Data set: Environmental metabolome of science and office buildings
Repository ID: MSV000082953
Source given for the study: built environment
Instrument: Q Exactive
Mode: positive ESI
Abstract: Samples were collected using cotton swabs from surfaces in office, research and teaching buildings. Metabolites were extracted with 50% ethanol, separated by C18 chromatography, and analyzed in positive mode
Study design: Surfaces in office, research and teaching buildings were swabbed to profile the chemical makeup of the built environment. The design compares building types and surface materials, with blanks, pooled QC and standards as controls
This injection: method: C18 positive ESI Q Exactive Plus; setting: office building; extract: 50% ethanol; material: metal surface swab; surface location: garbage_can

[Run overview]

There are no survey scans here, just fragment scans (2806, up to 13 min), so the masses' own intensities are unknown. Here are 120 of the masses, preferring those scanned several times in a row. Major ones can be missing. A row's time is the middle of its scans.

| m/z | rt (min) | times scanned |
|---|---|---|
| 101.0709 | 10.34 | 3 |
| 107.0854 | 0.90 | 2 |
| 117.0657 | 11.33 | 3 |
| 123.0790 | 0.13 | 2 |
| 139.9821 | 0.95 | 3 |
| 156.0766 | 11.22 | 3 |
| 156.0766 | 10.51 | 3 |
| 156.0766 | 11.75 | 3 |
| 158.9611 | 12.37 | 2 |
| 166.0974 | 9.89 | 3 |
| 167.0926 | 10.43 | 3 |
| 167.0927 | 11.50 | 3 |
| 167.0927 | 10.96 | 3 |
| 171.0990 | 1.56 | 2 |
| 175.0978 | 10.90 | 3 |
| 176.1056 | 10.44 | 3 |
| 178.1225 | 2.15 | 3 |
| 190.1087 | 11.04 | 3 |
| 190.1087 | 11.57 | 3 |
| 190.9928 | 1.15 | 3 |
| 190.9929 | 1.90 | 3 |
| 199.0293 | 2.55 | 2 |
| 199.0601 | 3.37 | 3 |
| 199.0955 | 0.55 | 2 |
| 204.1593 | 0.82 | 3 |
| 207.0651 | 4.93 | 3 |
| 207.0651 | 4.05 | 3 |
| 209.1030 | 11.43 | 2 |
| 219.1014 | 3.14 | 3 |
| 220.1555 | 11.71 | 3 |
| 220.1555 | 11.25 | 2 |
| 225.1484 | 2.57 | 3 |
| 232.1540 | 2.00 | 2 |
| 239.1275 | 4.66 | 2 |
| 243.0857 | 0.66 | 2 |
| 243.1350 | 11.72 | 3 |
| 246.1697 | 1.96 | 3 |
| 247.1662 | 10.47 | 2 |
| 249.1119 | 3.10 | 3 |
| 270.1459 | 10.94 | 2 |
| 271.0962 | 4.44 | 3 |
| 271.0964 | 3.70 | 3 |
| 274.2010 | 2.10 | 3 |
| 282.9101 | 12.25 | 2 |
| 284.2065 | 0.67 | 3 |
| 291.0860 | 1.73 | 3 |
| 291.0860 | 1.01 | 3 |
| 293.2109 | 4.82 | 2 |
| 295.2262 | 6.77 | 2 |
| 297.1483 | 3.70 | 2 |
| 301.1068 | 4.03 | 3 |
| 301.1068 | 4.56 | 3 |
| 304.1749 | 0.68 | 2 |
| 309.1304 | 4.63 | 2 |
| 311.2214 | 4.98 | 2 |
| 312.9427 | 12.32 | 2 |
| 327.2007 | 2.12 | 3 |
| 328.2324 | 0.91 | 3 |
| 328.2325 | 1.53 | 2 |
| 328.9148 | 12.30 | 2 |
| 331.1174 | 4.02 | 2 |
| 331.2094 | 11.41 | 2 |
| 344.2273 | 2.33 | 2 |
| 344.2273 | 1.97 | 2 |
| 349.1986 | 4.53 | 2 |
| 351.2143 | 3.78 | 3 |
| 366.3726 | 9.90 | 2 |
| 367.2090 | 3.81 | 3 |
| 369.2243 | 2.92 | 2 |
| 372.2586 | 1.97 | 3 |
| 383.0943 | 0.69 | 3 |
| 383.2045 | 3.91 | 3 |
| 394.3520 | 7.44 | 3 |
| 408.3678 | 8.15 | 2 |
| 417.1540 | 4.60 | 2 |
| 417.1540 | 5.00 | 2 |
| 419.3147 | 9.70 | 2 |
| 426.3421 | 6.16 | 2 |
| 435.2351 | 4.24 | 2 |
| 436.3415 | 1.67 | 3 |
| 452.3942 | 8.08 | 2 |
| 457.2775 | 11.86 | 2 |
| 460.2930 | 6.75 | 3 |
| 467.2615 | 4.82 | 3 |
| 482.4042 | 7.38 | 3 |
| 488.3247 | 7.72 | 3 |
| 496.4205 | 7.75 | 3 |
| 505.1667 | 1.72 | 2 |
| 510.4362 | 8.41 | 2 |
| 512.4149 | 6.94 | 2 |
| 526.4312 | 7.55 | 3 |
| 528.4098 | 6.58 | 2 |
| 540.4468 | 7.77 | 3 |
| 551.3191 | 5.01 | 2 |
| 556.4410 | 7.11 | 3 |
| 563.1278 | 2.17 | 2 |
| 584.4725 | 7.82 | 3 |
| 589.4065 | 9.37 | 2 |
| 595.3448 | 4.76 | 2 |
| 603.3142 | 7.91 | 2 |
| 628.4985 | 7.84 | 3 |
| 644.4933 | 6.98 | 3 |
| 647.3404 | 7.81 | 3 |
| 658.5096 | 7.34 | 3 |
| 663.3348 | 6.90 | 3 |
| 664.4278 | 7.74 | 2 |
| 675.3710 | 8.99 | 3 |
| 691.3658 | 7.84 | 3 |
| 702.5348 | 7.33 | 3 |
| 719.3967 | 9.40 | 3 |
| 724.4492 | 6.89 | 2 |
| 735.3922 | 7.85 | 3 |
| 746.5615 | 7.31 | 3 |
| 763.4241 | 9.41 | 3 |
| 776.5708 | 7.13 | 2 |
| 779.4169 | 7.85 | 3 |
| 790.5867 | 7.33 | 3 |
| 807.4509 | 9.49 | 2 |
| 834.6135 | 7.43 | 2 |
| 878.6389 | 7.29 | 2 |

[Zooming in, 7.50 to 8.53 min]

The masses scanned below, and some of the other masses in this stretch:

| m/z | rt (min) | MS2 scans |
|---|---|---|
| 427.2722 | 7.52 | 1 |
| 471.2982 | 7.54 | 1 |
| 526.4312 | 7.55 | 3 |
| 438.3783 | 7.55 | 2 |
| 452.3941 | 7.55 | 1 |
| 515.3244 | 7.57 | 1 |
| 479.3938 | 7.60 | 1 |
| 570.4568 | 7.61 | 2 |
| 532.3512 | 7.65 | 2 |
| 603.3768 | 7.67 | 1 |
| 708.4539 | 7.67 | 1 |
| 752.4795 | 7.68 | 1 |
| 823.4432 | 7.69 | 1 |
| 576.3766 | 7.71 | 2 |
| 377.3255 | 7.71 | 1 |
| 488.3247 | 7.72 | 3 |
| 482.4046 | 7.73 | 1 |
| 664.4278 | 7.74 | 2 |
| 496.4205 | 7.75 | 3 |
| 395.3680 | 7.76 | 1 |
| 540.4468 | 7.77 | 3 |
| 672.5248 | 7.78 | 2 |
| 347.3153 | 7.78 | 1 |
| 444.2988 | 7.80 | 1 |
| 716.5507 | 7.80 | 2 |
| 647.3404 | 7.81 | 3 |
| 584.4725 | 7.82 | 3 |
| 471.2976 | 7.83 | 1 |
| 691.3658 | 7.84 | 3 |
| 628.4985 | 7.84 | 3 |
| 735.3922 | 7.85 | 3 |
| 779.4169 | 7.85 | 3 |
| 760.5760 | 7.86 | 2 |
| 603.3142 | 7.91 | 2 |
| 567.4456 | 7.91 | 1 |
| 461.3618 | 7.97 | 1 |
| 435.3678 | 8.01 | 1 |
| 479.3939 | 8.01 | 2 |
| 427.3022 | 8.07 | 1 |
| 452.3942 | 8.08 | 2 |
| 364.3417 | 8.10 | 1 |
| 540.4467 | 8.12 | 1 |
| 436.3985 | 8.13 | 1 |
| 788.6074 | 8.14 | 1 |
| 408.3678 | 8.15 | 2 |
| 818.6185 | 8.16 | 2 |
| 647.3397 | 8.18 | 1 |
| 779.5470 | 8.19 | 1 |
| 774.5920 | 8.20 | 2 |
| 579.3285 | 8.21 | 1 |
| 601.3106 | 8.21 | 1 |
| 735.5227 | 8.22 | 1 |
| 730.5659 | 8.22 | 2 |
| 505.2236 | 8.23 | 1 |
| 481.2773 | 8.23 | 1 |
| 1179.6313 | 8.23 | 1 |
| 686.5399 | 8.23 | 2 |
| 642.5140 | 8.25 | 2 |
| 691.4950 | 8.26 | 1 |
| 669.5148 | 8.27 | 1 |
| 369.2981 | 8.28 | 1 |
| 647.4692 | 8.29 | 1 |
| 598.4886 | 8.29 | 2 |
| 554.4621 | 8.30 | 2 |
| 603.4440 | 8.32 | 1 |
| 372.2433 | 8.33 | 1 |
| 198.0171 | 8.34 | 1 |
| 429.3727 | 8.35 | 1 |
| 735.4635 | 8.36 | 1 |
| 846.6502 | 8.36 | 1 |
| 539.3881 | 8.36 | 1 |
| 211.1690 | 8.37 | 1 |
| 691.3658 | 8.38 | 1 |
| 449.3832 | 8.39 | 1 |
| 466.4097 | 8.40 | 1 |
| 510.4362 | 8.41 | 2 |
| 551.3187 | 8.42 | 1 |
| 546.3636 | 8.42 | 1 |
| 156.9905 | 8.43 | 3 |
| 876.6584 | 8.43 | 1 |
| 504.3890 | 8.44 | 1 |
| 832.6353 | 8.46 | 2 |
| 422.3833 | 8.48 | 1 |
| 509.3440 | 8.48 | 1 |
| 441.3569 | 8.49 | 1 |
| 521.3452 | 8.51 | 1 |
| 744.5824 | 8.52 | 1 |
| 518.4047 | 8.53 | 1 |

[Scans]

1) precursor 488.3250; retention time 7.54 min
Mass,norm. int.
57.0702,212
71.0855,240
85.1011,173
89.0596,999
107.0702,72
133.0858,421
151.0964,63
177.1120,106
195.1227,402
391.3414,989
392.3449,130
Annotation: [M+NH4]+ of C22H46O8S; probably CCCCCCCCCCCCCCOCCOCCOCCOCCOS(=O)(=O)O or a near isomer. Estimated probability 0.73.
Peaks:
391.3414 C22H47O5+ (H3NO3S lost)
195.1227 C8H19O5+
177.1120 C8H17O4+
151.0964 C6H15O4+
133.0858 C6H13O3+
107.0702 C4H11O3+
89.0596 C4H9O2+
85.1011 C6H13+
71.0855 C5H11+
57.0702 C4H9+

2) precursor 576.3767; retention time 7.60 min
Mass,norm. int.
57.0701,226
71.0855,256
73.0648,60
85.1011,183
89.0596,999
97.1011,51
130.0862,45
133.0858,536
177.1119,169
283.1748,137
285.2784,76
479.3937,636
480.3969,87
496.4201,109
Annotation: [M+NH4]+ of C26H54O10S; a weak lead is CCCCCCCCCCCCCCOCCOCCOCCOCCOCCOCCOS(=O)(=O)O or something close to it. Estimated probability 0.53. Likely class: Organic sulfuric acids and derivatives.
Peaks:
479.3937 C26H55O7+ (H3NO3S lost)
285.2784 C18H37O2+
283.1748 C12H27O7+
177.1119 C8H17O4+
133.0858 C6H13O3+
97.1011 C7H13+
89.0596 C4H9O2+
85.1011 C6H13+
73.0648 C4H9O+
71.0855 C5H11+
57.0701 C4H9+

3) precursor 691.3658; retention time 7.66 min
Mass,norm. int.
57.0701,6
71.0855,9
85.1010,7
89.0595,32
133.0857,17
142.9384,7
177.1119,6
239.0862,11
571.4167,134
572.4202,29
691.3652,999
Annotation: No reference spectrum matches. Formula: undetermined. By mass alone: 133.0857 C6H13O3+, 89.0595 C4H9O2+, 85.1010 C6H13+, 71.0855 C5H11+. Often a marker: 89.0595 (polyethylene glycol unit); isomers are possible.

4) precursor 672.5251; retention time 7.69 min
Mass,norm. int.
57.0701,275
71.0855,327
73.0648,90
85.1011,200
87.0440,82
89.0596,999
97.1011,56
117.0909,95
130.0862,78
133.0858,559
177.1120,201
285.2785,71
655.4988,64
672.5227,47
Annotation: [M+NH4]+ of C34H70O11; a weak lead is CCCCCCCCCCCCCCOCCOCCOCCOCCOCCOCCOCCOCCOCCOCCO or something close to it. Estimated probability 0.58.
Peaks:
672.5227 C34H74NO11+ (precursor)
655.4988 C34H71O11+ (NH3 lost)
285.2785 C18H37O2+
177.1120 C8H17O4+
133.0858 C6H13O3+
117.0909 C6H13O2+
97.1011 C7H13+
89.0596 C4H9O2+
87.0440 C4H7O2+
85.1011 C6H13+
73.0648 C4H9O+
71.0855 C5H11+
57.0701 C4H9+

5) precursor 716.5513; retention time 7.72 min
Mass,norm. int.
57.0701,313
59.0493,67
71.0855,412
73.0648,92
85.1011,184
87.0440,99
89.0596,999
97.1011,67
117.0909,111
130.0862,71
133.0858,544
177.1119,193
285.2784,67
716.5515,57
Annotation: [M+NH4]+ of C36H74O12; a weak lead is CCCCCCCCCCCCCCOCCOCCOCCOCCOCCOCCOCCOCCOCCOCCOCCO or something close to it. Estimated probability 0.55. Likely class: Organooxygen compounds.
Peaks:
716.5515 C36H78NO12+ (precursor)
285.2784 C18H37O2+
177.1119 C8H17O4+
133.0858 C6H13O3+
117.0909 C6H13O2+
97.1011 C7H13+
89.0596 C4H9O2+
87.0440 C4H7O2+
85.1011 C6H13+
73.0648 C4H9O+
71.0855 C5H11+
59.0493 C3H7O+
57.0701 C4H9+

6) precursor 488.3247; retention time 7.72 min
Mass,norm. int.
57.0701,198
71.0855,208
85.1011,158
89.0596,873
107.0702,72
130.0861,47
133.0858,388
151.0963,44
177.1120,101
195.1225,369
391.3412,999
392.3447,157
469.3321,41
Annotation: [M+NH4]+ of C22H46O8S; probably CCCCCCCCCCCCCCOCCOCCOCCOCCOS(=O)(=O)O or a near isomer. Estimated probability 0.73.
Peaks:
391.3412 C22H47O5+ (H3NO3S lost)
195.1225 C8H19O5+
177.1120 C8H17O4+
151.0963 C6H15O4+
133.0858 C6H13O3+
107.0702 C4H11O3+
89.0596 C4H9O2+
85.1011 C6H13+
71.0855 C5H11+
57.0701 C4H9+

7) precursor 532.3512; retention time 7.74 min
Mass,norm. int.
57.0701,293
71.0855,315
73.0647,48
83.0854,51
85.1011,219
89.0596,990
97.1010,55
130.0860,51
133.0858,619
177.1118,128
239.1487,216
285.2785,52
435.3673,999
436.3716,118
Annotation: [M+NH4]+ of C24H50O9S; a weak lead is CCCCCCCCCCCCCCOCCOCCOCCOCCOCCOS(=O)(=O)O or something close to it. Estimated probability 0.68.
Peaks:
435.3673 C24H51O6+ (H3NO3S lost)
285.2785 C18H37O2+
239.1487 C10H23O6+
177.1118 C8H17O4+
133.0858 C6H13O3+
97.1010 C7H13+
89.0596 C4H9O2+
85.1011 C6H13+
83.0854 C6H11+
73.0647 C4H9O+
71.0855 C5H11+
57.0701 C4H9+

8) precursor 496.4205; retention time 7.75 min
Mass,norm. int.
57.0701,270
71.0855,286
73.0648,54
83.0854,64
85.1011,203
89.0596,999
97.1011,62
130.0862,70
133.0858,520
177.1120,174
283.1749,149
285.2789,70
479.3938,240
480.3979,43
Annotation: [M+NH4]+ of C26H54O7; a weak lead is 3,6,9,12,15,18-Hexaoxadotriacontan-1-ol, CCCCCCCCCCCCCCOCCOCCOCCOCCOCCOCCO or something close to it. Estimated probability 0.57.
Peaks:
479.3938 C26H55O7+ (NH3 lost)
283.1749 C12H27O7+
97.1011 C7H13+
85.1011 C6H13+
83.0854 C6H11+
73.0648 C4H9O+
71.0855 C5H11+
57.0701 C4H9+

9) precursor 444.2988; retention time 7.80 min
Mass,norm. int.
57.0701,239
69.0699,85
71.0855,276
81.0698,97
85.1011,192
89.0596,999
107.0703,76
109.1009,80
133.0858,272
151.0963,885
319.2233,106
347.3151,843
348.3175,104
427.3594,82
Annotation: [M+NH4]+ of C20H42O7S; a weak lead is 2-[2-(2-tetradecoxyethoxy)ethoxy]ethyl hydrogen sulfate, CCCCCCCCCCCCCCOCCOCCOCCOS(=O)(=O)O or something close to it. Estimated probability 0.59.
Peaks:
347.3151 C20H43O4+ (H3NO3S lost)
151.0963 C6H15O4+
133.0858 C6H13O3+
109.1009 C8H13+
107.0703 C4H11O3+
89.0596 C4H9O2+
85.1011 C6H13+
81.0698 C6H9+
71.0855 C5H11+
69.0699 C5H9+
57.0701 C4H9+

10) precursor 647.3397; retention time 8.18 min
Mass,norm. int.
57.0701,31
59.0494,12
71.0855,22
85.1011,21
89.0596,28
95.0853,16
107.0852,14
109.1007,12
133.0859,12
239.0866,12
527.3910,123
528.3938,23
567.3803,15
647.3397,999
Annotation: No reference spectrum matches. Formula: undetermined. By mass alone: 133.0859 C6H13O3+, 109.1007 C8H13+, 107.0852 C8H11+, 95.0853 C7H11+, 89.0596 C4H9O2+, 85.1011 C6H13+, 71.0855 C5H11+, 59.0494 C3H7O+, 57.0701 C4H9+. Often a marker: 89.0596 (polyethylene glycol unit); isomers are possible.

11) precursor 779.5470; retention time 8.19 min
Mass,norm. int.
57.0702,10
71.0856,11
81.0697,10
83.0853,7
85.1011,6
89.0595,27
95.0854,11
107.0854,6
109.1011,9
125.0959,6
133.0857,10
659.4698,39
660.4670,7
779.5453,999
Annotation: [M+Na]+ of C39H80O13; a weak lead is CCCCCCCCCCCCCOCCCCOCCOCCOCCOCCOCCOCCOCCOCCOCCOCCOCCO or something close to it. This ion alone may not settle the call. Estimated probability 0.50.
Peaks:
779.5453 C39H80NaO13+ (precursor)
133.0857 C6H13O3+
125.0959 C8H13O+
109.1011 C8H13+
107.0854 C8H11+
95.0854 C7H11+
89.0595 C4H9O2+
85.1011 C6H13+
83.0853 C6H11+
81.0697 C6H9+
71.0856 C5H11+
57.0702 C4H9+

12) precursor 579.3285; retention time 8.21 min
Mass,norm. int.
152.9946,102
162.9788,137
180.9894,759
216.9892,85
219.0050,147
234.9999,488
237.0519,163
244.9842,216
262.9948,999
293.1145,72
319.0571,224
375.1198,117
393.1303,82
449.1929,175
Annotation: Best ion formula, uncertain: C28H52O10P+. Estimated probability 0.67.
Peaks:
449.1929 C20H34O9P+
393.1303 C16H26O9P+
293.1145 C12H22O6P+
262.9948 C8H8O8P+
244.9842 C8H6O7P+
237.0519 C8H14O6P+
234.9999 C7H8O7P+
219.0050 C7H8O6P+
216.9892 C7H6O6P+
180.9894 C4H6O6P+
162.9788 C4H4O5P+
152.9946 C3H6O5P+

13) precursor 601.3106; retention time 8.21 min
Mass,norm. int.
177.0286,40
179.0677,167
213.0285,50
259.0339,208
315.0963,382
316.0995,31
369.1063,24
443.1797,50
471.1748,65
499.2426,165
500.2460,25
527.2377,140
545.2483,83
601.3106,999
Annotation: Likely formula C28H51O10P ([M+Na]+, ion C28H51NaO10P+). Estimated probability 0.84.
Peaks:
601.3106 C28H51NaO10P+ (precursor)
545.2483 C24H43NaO10P+ (C4H8 lost)
527.2377 C24H41NaO9P+ (C4H10O lost)
499.2426 C23H41NaO8P+
471.1748 C20H33NaO9P+
443.1797 C19H33NaO8P+
369.1063 C15H23NaO7P+
315.0963 C12H21NaO6P+
259.0339 C8H13NaO6P+
213.0285 C7H11NaO4P+
179.0677 C8H12NaO3+
177.0286 C4H11NaO4P+

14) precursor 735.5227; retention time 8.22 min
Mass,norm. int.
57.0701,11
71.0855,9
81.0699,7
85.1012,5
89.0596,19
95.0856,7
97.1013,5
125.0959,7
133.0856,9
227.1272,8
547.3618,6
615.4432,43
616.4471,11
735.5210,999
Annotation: Best ion formula, uncertain: C37H76NaO12+. A better scan would help confirm this. Estimated probability 0.73.
Peaks:
735.5210 C37H76NaO12+ (precursor)
615.4432 C32H64NaO9+
227.1272 C12H19O4+
133.0856 C6H13O3+
125.0959 C8H13O+
97.1013 C7H13+
95.0856 C7H11+
89.0596 C4H9O2+
85.1012 C6H13+
81.0699 C6H9+
71.0855 C5H11+
57.0701 C4H9+
Chance of each structure for C37H76O12 [M+Na]+:
CCCCCCCCCCCCCCCOCCOCCOCCOCCOCCOCCOCCOCCOCCOCCOCCO, p=0.16
none of these, p=0.84

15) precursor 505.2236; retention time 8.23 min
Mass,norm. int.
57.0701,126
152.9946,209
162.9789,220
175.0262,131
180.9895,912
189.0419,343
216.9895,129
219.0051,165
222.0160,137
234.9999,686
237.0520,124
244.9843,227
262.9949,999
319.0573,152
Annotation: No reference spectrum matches. Formula: undetermined. By mass alone: 57.0701 C4H9+.

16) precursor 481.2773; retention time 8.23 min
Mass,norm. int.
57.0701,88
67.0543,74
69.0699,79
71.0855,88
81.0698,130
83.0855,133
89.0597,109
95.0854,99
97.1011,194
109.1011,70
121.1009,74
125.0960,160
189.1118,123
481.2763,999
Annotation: Likely formula C24H42O8 ([M+Na]+, ion C24H42NaO8+). Estimated probability 0.83. Likely class: Carboxylic acids and derivatives. This ion alone may not settle the call.
Peaks:
481.2763 C24H42NaO8+ (precursor)
189.1118 C9H17O4+
125.0960 C8H13O+
121.1009 C9H13+
109.1011 C8H13+
97.1011 C7H13+
95.0854 C7H11+
89.0597 C4H9O2+
83.0855 C6H11+
81.0698 C6H9+
71.0855 C5H11+
69.0699 C5H9+
67.0543 C5H7+
57.0701 C4H9+

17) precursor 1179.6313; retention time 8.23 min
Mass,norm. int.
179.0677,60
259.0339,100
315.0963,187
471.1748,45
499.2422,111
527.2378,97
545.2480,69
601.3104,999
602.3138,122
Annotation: Elutes with scan 13, and together they fit one molecule, C28H51O10P, as [M+Na]+ there and [2M+Na]+ here. That would make the ion C56H102NaO20P2+.

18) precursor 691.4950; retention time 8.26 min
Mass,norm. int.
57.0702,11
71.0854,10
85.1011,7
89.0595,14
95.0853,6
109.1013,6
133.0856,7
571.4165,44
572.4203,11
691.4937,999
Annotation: Likely formula C35H72O11 ([M+Na]+, ion C35H72NaO11+). This ion alone may not settle the call. Estimated probability 0.88.
Peaks:
691.4937 C35H72NaO11+ (precursor)
571.4165 C30H60NaO8+
133.0856 C6H13O3+
109.1013 C8H13+
95.0853 C7H11+
89.0595 C4H9O2+
85.1011 C6H13+
71.0854 C5H11+
57.0702 C4H9+

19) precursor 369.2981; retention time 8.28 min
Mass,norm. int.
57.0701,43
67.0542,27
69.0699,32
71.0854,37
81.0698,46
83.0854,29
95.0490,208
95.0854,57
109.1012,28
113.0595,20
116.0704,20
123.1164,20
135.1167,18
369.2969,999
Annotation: Best ion formula, uncertain: C20H42NaO4+. Estimated probability 0.63.
Peaks:
369.2969 C20H42NaO4+ (precursor)
135.1167 C10H15+
123.1164 C9H15+
113.0595 C6H9O2+
109.1012 C8H13+
95.0854 C7H11+
95.0490 C6H7O+
83.0854 C6H11+
81.0698 C6H9+
71.0854 C5H11+
69.0699 C5H9+
67.0542 C5H7+
57.0701 C4H9+

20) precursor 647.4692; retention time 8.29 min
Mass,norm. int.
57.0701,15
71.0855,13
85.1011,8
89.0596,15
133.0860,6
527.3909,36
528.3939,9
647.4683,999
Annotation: Best ion formula, uncertain: C33H68NaO10+. Estimated probability 0.61.
Peaks:
647.4683 C33H68NaO10+ (precursor)
527.3909 C28H56NaO7+
133.0860 C6H13O3+
89.0596 C4H9O2+
85.1011 C6H13+
71.0855 C5H11+
57.0701 C4H9+
Chance of each structure for C33H68O10 [M+Na]+:
CCCCCCCCCCCCCCCOCCOCCOCCOCCOCCOCCOCCOCCOCCO, p=0.46
none of these, p=0.54

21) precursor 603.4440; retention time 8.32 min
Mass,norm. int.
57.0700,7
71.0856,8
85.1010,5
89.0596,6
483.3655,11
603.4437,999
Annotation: Best ion formula, uncertain: C31H64NaO9+. Estimated probability 0.52.
Peaks:
603.4437 C31H64NaO9+ (precursor)
483.3655 C26H52NaO6+
85.1010 C6H13+
71.0856 C5H11+
57.0700 C4H9+

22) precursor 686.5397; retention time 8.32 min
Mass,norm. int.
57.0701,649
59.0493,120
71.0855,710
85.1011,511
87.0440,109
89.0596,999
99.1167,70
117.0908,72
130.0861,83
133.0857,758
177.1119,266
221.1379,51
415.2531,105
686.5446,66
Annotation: Appears at about the same time as scan 18, and together they fit one molecule, C35H72O11, as [M+Na]+ there and [M+NH4]+ here. [M+NH4]+ of C35H72O11; a weak lead is CCCCCCCCCCCCCCCOCCOCCOCCOCCOCCOCCOCCOCCOCCOCCO or something close to it. Estimated probability 0.52. Likely class: Organooxygen compounds.
Peaks:
686.5446 C35H76NO11+ (precursor)
415.2531 C18H39O10+
221.1379 C10H21O5+
177.1119 C8H17O4+
133.0857 C6H13O3+
117.0908 C6H13O2+
99.1167 C7H15+
89.0596 C4H9O2+
87.0440 C4H7O2+
85.1011 C6H13+
71.0855 C5H11+
59.0493 C3H7O+
57.0701 C4H9+
Chance of each structure for C35H72O11 [M+NH4]+:
CCCCCCCCCCCCCCCOCCOCCOCCOCCOCCOCCOCCOCCOCCOCCO, p=0.40
none of these, p=0.60

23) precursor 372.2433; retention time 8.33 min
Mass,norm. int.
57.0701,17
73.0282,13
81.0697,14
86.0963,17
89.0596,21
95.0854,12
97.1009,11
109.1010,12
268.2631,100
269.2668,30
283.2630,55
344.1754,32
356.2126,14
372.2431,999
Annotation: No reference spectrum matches. Formula: undetermined. By mass alone: 109.1010 C8H13+, 97.1009 C7H13+, 95.0854 C7H11+, 89.0596 C4H9O2+, 86.0963 C5H12N+, 81.0697 C6H9+, 73.0282 C3H5O2+, 57.0701 C4H9+. Often a marker: 89.0596 (polyethylene glycol unit), 86.0963 (leucine or isoleucine immonium); isomers are possible.

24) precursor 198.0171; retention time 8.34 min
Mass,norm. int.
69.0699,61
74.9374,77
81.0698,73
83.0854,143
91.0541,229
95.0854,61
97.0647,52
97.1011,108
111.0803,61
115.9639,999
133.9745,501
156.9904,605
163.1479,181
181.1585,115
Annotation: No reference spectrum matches. Formula: undetermined.

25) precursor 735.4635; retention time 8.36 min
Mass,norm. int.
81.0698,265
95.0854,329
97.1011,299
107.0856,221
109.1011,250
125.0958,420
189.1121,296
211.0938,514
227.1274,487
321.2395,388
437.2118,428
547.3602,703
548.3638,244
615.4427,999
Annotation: Best ion formula, uncertain: C39H68NaO11+. Estimated probability 0.51.
Peaks:
615.4427 C32H64NaO9+
547.3602 C30H52NaO7+
321.2395 C18H34NaO3+
227.1274 C12H19O4+
211.0938 C9H16NaO4+
189.1121 C9H17O4+
125.0958 C8H13O+
109.1011 C8H13+
107.0856 C8H11+
97.1011 C7H13+
95.0854 C7H11+
81.0698 C6H9+

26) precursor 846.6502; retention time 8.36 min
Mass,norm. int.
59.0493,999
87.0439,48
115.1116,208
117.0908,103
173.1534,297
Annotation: Likely formula C43H88O14 ([M+NH4]+, ion C43H92NO14+). A better scan would help confirm this. Estimated probability 0.77.
Peaks:
173.1534 C10H21O2+
117.0908 C6H13O2+
115.1116 C7H15O+
87.0439 C4H7O2+
59.0493 C3H7O+
Chance of each structure for C43H88O14 [M+NH4]+:
CCCCCCCCCCCCOCC(C)OCC(C)OCC(C)OCC(C)OCC(C)OCCOCCOCCOCCOCCOCCOCCOCCO (in silico), p=0.10
none of these, p=0.90

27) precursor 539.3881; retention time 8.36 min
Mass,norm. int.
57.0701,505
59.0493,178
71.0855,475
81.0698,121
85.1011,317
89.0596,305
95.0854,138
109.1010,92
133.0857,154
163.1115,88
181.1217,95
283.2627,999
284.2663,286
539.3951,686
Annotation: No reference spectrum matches. Formula: undetermined. By mass alone: 163.1115 C11H15O+, 133.0857 C6H13O3+, 109.1010 C8H13+, 95.0854 C7H11+, 89.0596 C4H9O2+, 85.1011 C6H13+, 81.0698 C6H9+, 71.0855 C5H11+, 59.0493 C3H7O+, 57.0701 C4H9+. Often a marker: 133.0857 (polyethylene glycol unit), 89.0596 (polyethylene glycol unit); isomers are possible.

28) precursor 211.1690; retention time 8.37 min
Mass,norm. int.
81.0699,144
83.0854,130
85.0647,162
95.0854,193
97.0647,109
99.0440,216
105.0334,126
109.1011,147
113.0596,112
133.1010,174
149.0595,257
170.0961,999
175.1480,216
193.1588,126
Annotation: Likely formula C13H22O2 ([M+H]+, ion C13H23O2+). Estimated probability 0.83.
Peaks:
193.1588 C13H21O+ (H2O lost)
175.1480 C13H19+ (2 H2O lost)
133.1010 C10H13+
113.0596 C6H9O2+ (C7H14 lost)
109.1011 C8H13+
99.0440 C5H7O2+
97.0647 C6H9O+
95.0854 C7H11+
85.0647 C5H9O+
83.0854 C6H11+
81.0699 C6H9+

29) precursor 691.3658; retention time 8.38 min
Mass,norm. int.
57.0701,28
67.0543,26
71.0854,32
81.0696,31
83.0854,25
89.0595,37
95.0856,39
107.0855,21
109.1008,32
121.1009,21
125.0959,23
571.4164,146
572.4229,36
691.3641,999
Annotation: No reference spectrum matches. Formula: undetermined. By mass alone: 125.0959 C8H13O+, 121.1009 C9H13+, 109.1008 C8H13+, 107.0855 C8H11+, 95.0856 C7H11+, 89.0595 C4H9O2+, 83.0854 C6H11+, 81.0696 C6H9+, 71.0854 C5H11+, 67.0543 C5H7+, 57.0701 C4H9+. Often a marker: 89.0595 (polyethylene glycol unit); isomers are possible.

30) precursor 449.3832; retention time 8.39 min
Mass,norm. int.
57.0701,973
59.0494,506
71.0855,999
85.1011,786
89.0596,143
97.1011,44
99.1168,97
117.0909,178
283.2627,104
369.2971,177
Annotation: Likely formula C25H52O6 ([M+H]+, ion C25H53O6+). Estimated probability 0.94. Likely class: Organooxygen compounds.
Peaks:
117.0909 C6H13O2+
99.1168 C7H15+
97.1011 C7H13+
85.1011 C6H13+
71.0855 C5H11+
59.0494 C3H7O+
57.0701 C4H9+
Chance of each structure for C25H52O6 [M+H]+:
CCCCCCCCCCCCOCC(C)OCC(C)OCC(C)OCCOCCO, p=0.13
CCCCCCCCCCOCC(C)OCC(C)OCC(C)OCC(C)OCC(C)O (in silico), p=0.06
CCCCCCCCCCOC(C)COC(C)COC(C)COC(C)COC(C)CO, p=0.04
none of these, p=0.77

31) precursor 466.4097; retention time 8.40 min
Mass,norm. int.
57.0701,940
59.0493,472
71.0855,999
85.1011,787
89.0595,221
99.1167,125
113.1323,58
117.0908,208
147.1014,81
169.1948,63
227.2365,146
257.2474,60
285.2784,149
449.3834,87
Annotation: Appears at about the same time as scan 30, and together they fit one molecule, C25H52O6, as [M+H]+ there and [M+NH4]+ here. [M+NH4]+ of C25H52O6; a weak lead is CCCCCCCCCCCCCCCOCCOCCOCCOCCOCCO or something close to it. Estimated probability 0.51.
Peaks:
449.3834 C25H53O6+ (NH3 lost)
227.2365 C15H31O+
169.1948 C12H25+
147.1014 C7H15O3+
117.0908 C6H13O2+
113.1323 C8H17+
99.1167 C7H15+
85.1011 C6H13+
71.0855 C5H11+
59.0493 C3H7O+
57.0701 C4H9+
Chance of each structure for C25H52O6 [M+NH4]+:
CCCCCCCCCCCCCCCOCCOCCOCCOCCOCCO, p=0.13
CCCCCCCCCCCCCOCC(C)OCC(C)OCCOCCOCCO, p=0.05
none of these, p=0.82

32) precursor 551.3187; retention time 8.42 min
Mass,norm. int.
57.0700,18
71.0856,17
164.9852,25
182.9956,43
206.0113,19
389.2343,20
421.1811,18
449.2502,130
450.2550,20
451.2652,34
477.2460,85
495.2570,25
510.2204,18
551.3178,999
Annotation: Best ion formula, uncertain: C28H48NaO9+. Estimated probability 0.64.
Peaks:
551.3178 C28H48NaO9+ (precursor)
495.2570 C24H40NaO9+ (C4H8 lost)
477.2460 C24H38NaO8+ (C4H10O lost)
451.2652 C23H40NaO7+
449.2502 C23H38NaO7+
71.0856 C5H11+
57.0700 C4H9+

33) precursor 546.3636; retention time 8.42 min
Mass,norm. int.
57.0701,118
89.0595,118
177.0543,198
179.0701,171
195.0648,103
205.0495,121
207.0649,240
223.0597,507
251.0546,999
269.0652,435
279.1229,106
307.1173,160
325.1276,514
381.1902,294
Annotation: Likely formula C28H48O9 ([M+NH4]+, ion C28H52NO9+). Estimated probability 0.87.
Peaks:
279.1229 C15H19O5+
269.0652 C12H13O7+
251.0546 C12H11O6+
223.0597 C11H11O5+
207.0649 C11H11O4+
205.0495 C11H9O4+
195.0648 C10H11O4+
179.0701 C10H11O3+
177.0543 C10H9O3+
89.0595 C4H9O2+
57.0701 C4H9+

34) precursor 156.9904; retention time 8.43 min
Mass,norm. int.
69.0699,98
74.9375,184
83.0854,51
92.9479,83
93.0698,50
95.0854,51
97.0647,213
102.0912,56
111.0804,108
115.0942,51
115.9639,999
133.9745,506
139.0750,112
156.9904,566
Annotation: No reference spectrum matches. Formula: undetermined.

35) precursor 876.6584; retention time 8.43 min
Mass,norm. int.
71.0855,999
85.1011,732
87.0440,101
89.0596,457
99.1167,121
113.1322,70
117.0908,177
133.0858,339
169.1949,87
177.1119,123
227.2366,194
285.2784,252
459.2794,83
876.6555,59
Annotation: Likely formula C44H90O15 ([M+NH4]+, ion C44H94NO15+). Estimated probability 0.83.
Peaks:
876.6555 C44H94NO15+ (precursor)
459.2794 C20H43O11+
285.2784 C18H37O2+
227.2366 C15H31O+
177.1119 C8H17O4+
169.1949 C12H25+
133.0858 C6H13O3+
117.0908 C6H13O2+
113.1322 C8H17+
99.1167 C7H15+
89.0596 C4H9O2+
87.0440 C4H7O2+
85.1011 C6H13+
71.0855 C5H11+
Chance of each structure for C44H90O15 [M+NH4]+:
CCCCCCCCCCCCOCC(C)OCC(C)OCC(C)OCC(C)OCCOCCOCCOCCOCCOCCOCCOCCOCCOCCO (in silico), p=0.19
none of these, p=0.81

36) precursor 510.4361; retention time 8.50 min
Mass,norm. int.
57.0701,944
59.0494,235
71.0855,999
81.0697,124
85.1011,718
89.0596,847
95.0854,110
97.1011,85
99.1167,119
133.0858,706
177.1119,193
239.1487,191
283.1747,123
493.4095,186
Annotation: [M+NH4]+ of C27H56O7; a weak lead is CCCCCCCCCCCCCCCOCCOCCOCCOCCOCCOCCO or something close to it. Estimated probability 0.52. Likely class: Organooxygen compounds.
Peaks:
493.4095 C27H57O7+ (NH3 lost)
283.1747 C12H27O7+
239.1487 C10H23O6+
99.1167 C7H15+
97.1011 C7H13+
95.0854 C7H11+
85.1011 C6H13+
81.0697 C6H9+
71.0855 C5H11+
59.0494 C3H7O+
57.0701 C4H9+
Chance of each structure for C27H56O7 [M+NH4]+:
CCCCCCCCCCCCCCCOCCOCCOCCOCCOCCOCCO, p=0.36
CCCCCCCCCCCCOCCOCCOCCOCCOCCOCCOC(C)C, p=0.05
none of these, p=0.59

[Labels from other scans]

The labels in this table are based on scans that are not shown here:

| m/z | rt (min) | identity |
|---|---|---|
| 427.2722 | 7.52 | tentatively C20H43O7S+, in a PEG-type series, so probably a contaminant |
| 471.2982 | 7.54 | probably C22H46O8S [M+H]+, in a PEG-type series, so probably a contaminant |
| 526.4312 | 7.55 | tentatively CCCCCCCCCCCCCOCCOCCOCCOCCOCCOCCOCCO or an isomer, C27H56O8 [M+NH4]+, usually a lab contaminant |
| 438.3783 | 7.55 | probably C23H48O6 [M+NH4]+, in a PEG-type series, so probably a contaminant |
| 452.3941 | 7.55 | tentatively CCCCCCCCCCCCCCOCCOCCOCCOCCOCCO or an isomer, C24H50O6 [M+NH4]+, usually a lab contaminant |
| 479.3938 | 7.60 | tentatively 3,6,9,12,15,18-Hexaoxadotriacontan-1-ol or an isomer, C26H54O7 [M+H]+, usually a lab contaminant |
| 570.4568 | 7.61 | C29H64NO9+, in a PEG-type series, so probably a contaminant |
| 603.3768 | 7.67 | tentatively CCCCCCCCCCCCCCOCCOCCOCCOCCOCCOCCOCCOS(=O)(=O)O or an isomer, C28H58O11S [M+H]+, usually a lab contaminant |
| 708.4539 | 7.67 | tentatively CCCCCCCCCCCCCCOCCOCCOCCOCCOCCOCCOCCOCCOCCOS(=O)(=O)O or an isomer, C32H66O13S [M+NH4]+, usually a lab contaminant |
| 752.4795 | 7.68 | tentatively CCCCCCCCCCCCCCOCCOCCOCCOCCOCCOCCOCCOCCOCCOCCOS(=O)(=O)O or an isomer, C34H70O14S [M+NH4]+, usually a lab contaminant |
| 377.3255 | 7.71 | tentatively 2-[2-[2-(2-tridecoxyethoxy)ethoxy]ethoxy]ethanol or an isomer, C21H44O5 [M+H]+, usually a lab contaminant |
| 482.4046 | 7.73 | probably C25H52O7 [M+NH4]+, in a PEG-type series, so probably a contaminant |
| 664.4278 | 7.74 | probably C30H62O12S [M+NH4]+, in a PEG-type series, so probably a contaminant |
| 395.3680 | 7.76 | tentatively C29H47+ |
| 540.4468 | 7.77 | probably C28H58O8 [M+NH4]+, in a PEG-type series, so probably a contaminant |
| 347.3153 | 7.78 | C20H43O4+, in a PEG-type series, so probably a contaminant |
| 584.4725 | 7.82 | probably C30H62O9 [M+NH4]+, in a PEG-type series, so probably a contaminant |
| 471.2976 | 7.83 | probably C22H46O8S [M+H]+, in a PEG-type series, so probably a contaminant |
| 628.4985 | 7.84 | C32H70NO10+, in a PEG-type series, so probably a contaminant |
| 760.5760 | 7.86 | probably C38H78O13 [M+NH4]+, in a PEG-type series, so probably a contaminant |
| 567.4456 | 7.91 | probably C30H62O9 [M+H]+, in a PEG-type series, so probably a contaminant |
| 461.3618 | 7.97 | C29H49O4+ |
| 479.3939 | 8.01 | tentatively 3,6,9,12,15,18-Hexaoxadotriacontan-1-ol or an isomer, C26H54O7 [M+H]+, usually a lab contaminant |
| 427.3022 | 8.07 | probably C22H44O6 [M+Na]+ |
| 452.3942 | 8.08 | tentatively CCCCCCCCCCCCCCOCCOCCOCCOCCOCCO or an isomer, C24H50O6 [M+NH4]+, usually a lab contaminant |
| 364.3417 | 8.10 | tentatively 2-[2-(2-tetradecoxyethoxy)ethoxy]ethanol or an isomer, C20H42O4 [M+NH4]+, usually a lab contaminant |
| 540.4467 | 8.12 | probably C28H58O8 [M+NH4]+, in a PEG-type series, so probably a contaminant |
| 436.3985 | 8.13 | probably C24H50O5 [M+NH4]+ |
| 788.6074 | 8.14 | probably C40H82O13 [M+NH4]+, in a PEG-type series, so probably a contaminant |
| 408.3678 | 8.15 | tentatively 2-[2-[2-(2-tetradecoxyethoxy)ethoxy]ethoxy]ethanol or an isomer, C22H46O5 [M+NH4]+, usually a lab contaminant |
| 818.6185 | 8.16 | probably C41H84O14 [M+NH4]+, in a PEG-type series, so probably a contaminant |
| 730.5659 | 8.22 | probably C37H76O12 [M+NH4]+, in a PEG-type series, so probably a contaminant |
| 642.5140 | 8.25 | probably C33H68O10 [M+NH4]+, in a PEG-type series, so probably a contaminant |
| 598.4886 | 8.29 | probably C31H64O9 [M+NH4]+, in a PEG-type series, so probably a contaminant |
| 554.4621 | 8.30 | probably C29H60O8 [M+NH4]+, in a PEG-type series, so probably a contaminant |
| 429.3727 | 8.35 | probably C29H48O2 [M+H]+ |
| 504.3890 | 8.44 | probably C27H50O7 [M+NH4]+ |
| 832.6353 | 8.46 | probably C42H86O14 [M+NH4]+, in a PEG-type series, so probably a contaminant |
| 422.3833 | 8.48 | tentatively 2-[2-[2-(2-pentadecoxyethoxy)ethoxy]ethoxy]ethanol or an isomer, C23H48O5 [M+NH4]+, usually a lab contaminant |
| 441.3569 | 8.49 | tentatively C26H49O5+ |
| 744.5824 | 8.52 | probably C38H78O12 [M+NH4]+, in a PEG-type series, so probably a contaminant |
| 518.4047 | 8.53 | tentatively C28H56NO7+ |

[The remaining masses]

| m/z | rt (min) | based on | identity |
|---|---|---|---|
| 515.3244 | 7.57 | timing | probably [M+H]+ of the molecule that gives 532.3512 (tentatively CCCCCCCCCCCCCCOCCOCCOCCOCCOCCOS(=O)(=O)O or an isomer), usually a lab contaminant |
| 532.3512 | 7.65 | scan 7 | tentatively CCCCCCCCCCCCCCOCCOCCOCCOCCOCCOS(=O)(=O)O or an isomer, C24H50O9S [M+NH4]+, usually a lab contaminant |
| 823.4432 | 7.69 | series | probably an ethoxylated polymer, one of a series 44.026 Da apart in neutral mass |
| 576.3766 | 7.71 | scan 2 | tentatively CCCCCCCCCCCCCCOCCOCCOCCOCCOCCOCCOS(=O)(=O)O or an isomer, C26H54O10S [M+NH4]+, usually a lab contaminant |
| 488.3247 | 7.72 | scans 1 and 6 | likely CCCCCCCCCCCCCCOCCOCCOCCOCCOS(=O)(=O)O or an isomer, C22H46O8S [M+NH4]+, usually a lab contaminant |
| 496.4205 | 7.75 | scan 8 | tentatively 3,6,9,12,15,18-Hexaoxadotriacontan-1-ol or an isomer, C26H54O7 [M+NH4]+, usually a lab contaminant |
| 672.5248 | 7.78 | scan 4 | tentatively CCCCCCCCCCCCCCOCCOCCOCCOCCOCCOCCOCCOCCOCCOCCO or an isomer, C34H70O11 [M+NH4]+, usually a lab contaminant |
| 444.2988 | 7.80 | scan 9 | tentatively 2-[2-(2-tetradecoxyethoxy)ethoxy]ethyl hydrogen sulfate or an isomer, C20H42O7S [M+NH4]+, usually a lab contaminant |
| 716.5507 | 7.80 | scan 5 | tentatively CCCCCCCCCCCCCCOCCOCCOCCOCCOCCOCCOCCOCCOCCOCCOCCO or an isomer, C36H74O12 [M+NH4]+, usually a lab contaminant |
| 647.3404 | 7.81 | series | probably an ethoxylated polymer, one of a series 44.026 Da apart in neutral mass |
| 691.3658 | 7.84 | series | probably an ethoxylated polymer, one of a series 44.026 Da apart in neutral mass |
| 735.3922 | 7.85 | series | probably an ethoxylated polymer, one of a series 44.026 Da apart in neutral mass |
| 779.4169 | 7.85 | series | probably an ethoxylated polymer, one of a series 44.026 Da apart in neutral mass |
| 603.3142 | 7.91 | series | probably an ethoxylated polymer, one of a series 44.026 Da apart in neutral mass |
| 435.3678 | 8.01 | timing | probably [M+H]+ of the molecule that gives 452.3942 (tentatively CCCCCCCCCCCCCCOCCOCCOCCOCCOCCO or an isomer), usually a lab contaminant |
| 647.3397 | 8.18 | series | probably an ethoxylated polymer, one of a series 44.026 Da apart in neutral mass |
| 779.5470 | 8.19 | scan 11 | tentatively CCCCCCCCCCCCCOCCCCOCCOCCOCCOCCOCCOCCOCCOCCOCCOCCOCCO or an isomer, C39H80O13 [M+Na]+, usually a lab contaminant |
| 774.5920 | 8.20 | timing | probably [M+NH4]+ of the molecule that gives 779.5470 (C39H80O13), usually a lab contaminant |
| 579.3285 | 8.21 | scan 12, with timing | probably [M+H]+ of the molecule that gives 601.3106 (C28H51O10P) |
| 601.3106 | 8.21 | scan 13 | probably C28H51O10P [M+Na]+ |
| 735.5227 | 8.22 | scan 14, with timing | probably [M+Na]+ of the molecule that gives 730.5659 (C37H76O12), in a PEG-type series, so probably a contaminant |
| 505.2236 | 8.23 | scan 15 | unknown |
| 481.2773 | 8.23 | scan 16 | probably C24H42O8 [M+Na]+ |
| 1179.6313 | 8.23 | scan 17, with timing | probably [2M+Na]+ of the molecule that gives 601.3106 (C28H51O10P) |
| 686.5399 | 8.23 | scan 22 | tentatively CCCCCCCCCCCCCCCOCCOCCOCCOCCOCCOCCOCCOCCOCCOCCO or an isomer, C35H72O11 [M+NH4]+, usually a lab contaminant |
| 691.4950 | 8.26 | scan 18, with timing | probably [M+Na]+ of the molecule that gives 686.5399 (C35H72O11), usually a lab contaminant |
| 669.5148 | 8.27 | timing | probably [M+H]+ of the molecule that gives 686.5399 (C35H72O11), usually a lab contaminant |
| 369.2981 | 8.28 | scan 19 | tentatively C20H42NaO4+ |
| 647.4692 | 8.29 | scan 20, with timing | probably [M+Na]+ of the molecule that gives 642.5140 (C33H68O10), in a PEG-type series, so probably a contaminant |
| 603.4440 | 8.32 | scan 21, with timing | probably [M+Na]+ of the molecule that gives 598.4886 (C31H64O9), in a PEG-type series, so probably a contaminant |
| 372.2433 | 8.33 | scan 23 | unknown |
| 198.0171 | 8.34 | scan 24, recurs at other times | unknown (perhaps background, or a peak's tail) |
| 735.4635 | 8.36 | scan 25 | tentatively C39H68NaO11+ |
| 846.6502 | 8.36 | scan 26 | probably C43H88O14 [M+NH4]+, in a PEG-type series, so probably a contaminant |
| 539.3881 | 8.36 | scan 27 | unknown |
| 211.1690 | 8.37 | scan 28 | probably C13H22O2 [M+H]+ |
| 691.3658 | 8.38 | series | probably an ethoxylated polymer, one of a series 44.026 Da apart in neutral mass |
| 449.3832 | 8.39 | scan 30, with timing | probably [M+H]+ of the molecule that gives 466.4097 (tentatively CCCCCCCCCCCCCCCOCCOCCOCCOCCOCCO or an isomer), usually a lab contaminant |
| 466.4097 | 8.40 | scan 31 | tentatively CCCCCCCCCCCCCCCOCCOCCOCCOCCOCCO or an isomer, C25H52O6 [M+NH4]+, usually a lab contaminant |
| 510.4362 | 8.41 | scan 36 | tentatively CCCCCCCCCCCCCCCOCCOCCOCCOCCOCCOCCO or an isomer, C27H56O7 [M+NH4]+, usually a lab contaminant |
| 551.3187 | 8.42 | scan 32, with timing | probably [M+Na]+ of the molecule that gives 546.3636 (C28H48O9) |
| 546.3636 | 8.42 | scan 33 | probably C28H48O9 [M+NH4]+ |
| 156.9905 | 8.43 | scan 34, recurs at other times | unknown (perhaps background, or a peak's tail) |
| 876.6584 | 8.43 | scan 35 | probably C44H90O15 [M+NH4]+, in a PEG-type series, so probably a contaminant |
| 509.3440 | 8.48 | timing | probably [M+Na]+ of the molecule that gives 504.3890 (C27H50O7) |
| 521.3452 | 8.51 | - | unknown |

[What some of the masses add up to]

- At 7.65 min, 2 masses probably come from one molecule, tentatively CCCCCCCCCCCCCCOCCOCCOCCOCCOCCOS(=O)(=O)O or an isomer (C24H50O9S), usually a lab contaminant: 532.3512 [M+NH4]+ and 515.3244 [M+H]+.
- At 8.08 min, 2 masses probably come from one molecule, tentatively CCCCCCCCCCCCCCOCCOCCOCCOCCOCCO or an isomer (C24H50O6), usually a lab contaminant: 452.3942 [M+NH4]+ and 435.3678 [M+H]+.
- At 8.19 min, 2 masses probably come from one molecule, tentatively CCCCCCCCCCCCCOCCCCOCCOCCOCCOCCOCCOCCOCCOCCOCCOCCOCCO or an isomer (C39H80O13), usually a lab contaminant: 779.5470 [M+Na]+ and 774.5920 [M+NH4]+.
- At 8.21 min, 3 masses probably come from one molecule, C28H51O10P: 601.3106 [M+Na]+, 579.3285 [M+H]+ and 1179.6313 [2M+Na]+.
- At 8.22 min, 2 masses probably come from one molecule, C37H76O12, in a PEG-type series, so probably a contaminant: 730.5659 [M+NH4]+ and 735.5227 [M+Na]+.
- At 8.23 min, 3 masses probably come from one molecule, tentatively CCCCCCCCCCCCCCCOCCOCCOCCOCCOCCOCCOCCOCCOCCOCCO or an isomer (C35H72O11), usually a lab contaminant: 686.5399 [M+NH4]+, 669.5148 [M+H]+ and 691.4950 [M+Na]+.
- At 8.25 min, 2 masses probably come from one molecule, C33H68O10, in a PEG-type series, so probably a contaminant: 642.5140 [M+NH4]+ and 647.4692 [M+Na]+.
- At 8.29 min, 2 masses probably come from one molecule, C31H64O9, in a PEG-type series, so probably a contaminant: 598.4886 [M+NH4]+ and 603.4440 [M+Na]+.
- At 8.40 min, 2 masses probably come from one molecule, tentatively CCCCCCCCCCCCCCCOCCOCCOCCOCCOCCO or an isomer (C25H52O6), usually a lab contaminant: 466.4097 [M+NH4]+ and 449.3832 [M+H]+.
- At 8.42 min, 2 masses probably come from one molecule, C28H48O9: 546.3636 [M+NH4]+ and 551.3187 [M+Na]+.
- At 8.44 min, 2 masses probably come from one molecule, C27H50O7: 504.3890 [M+NH4]+ and 509.3440 [M+Na]+.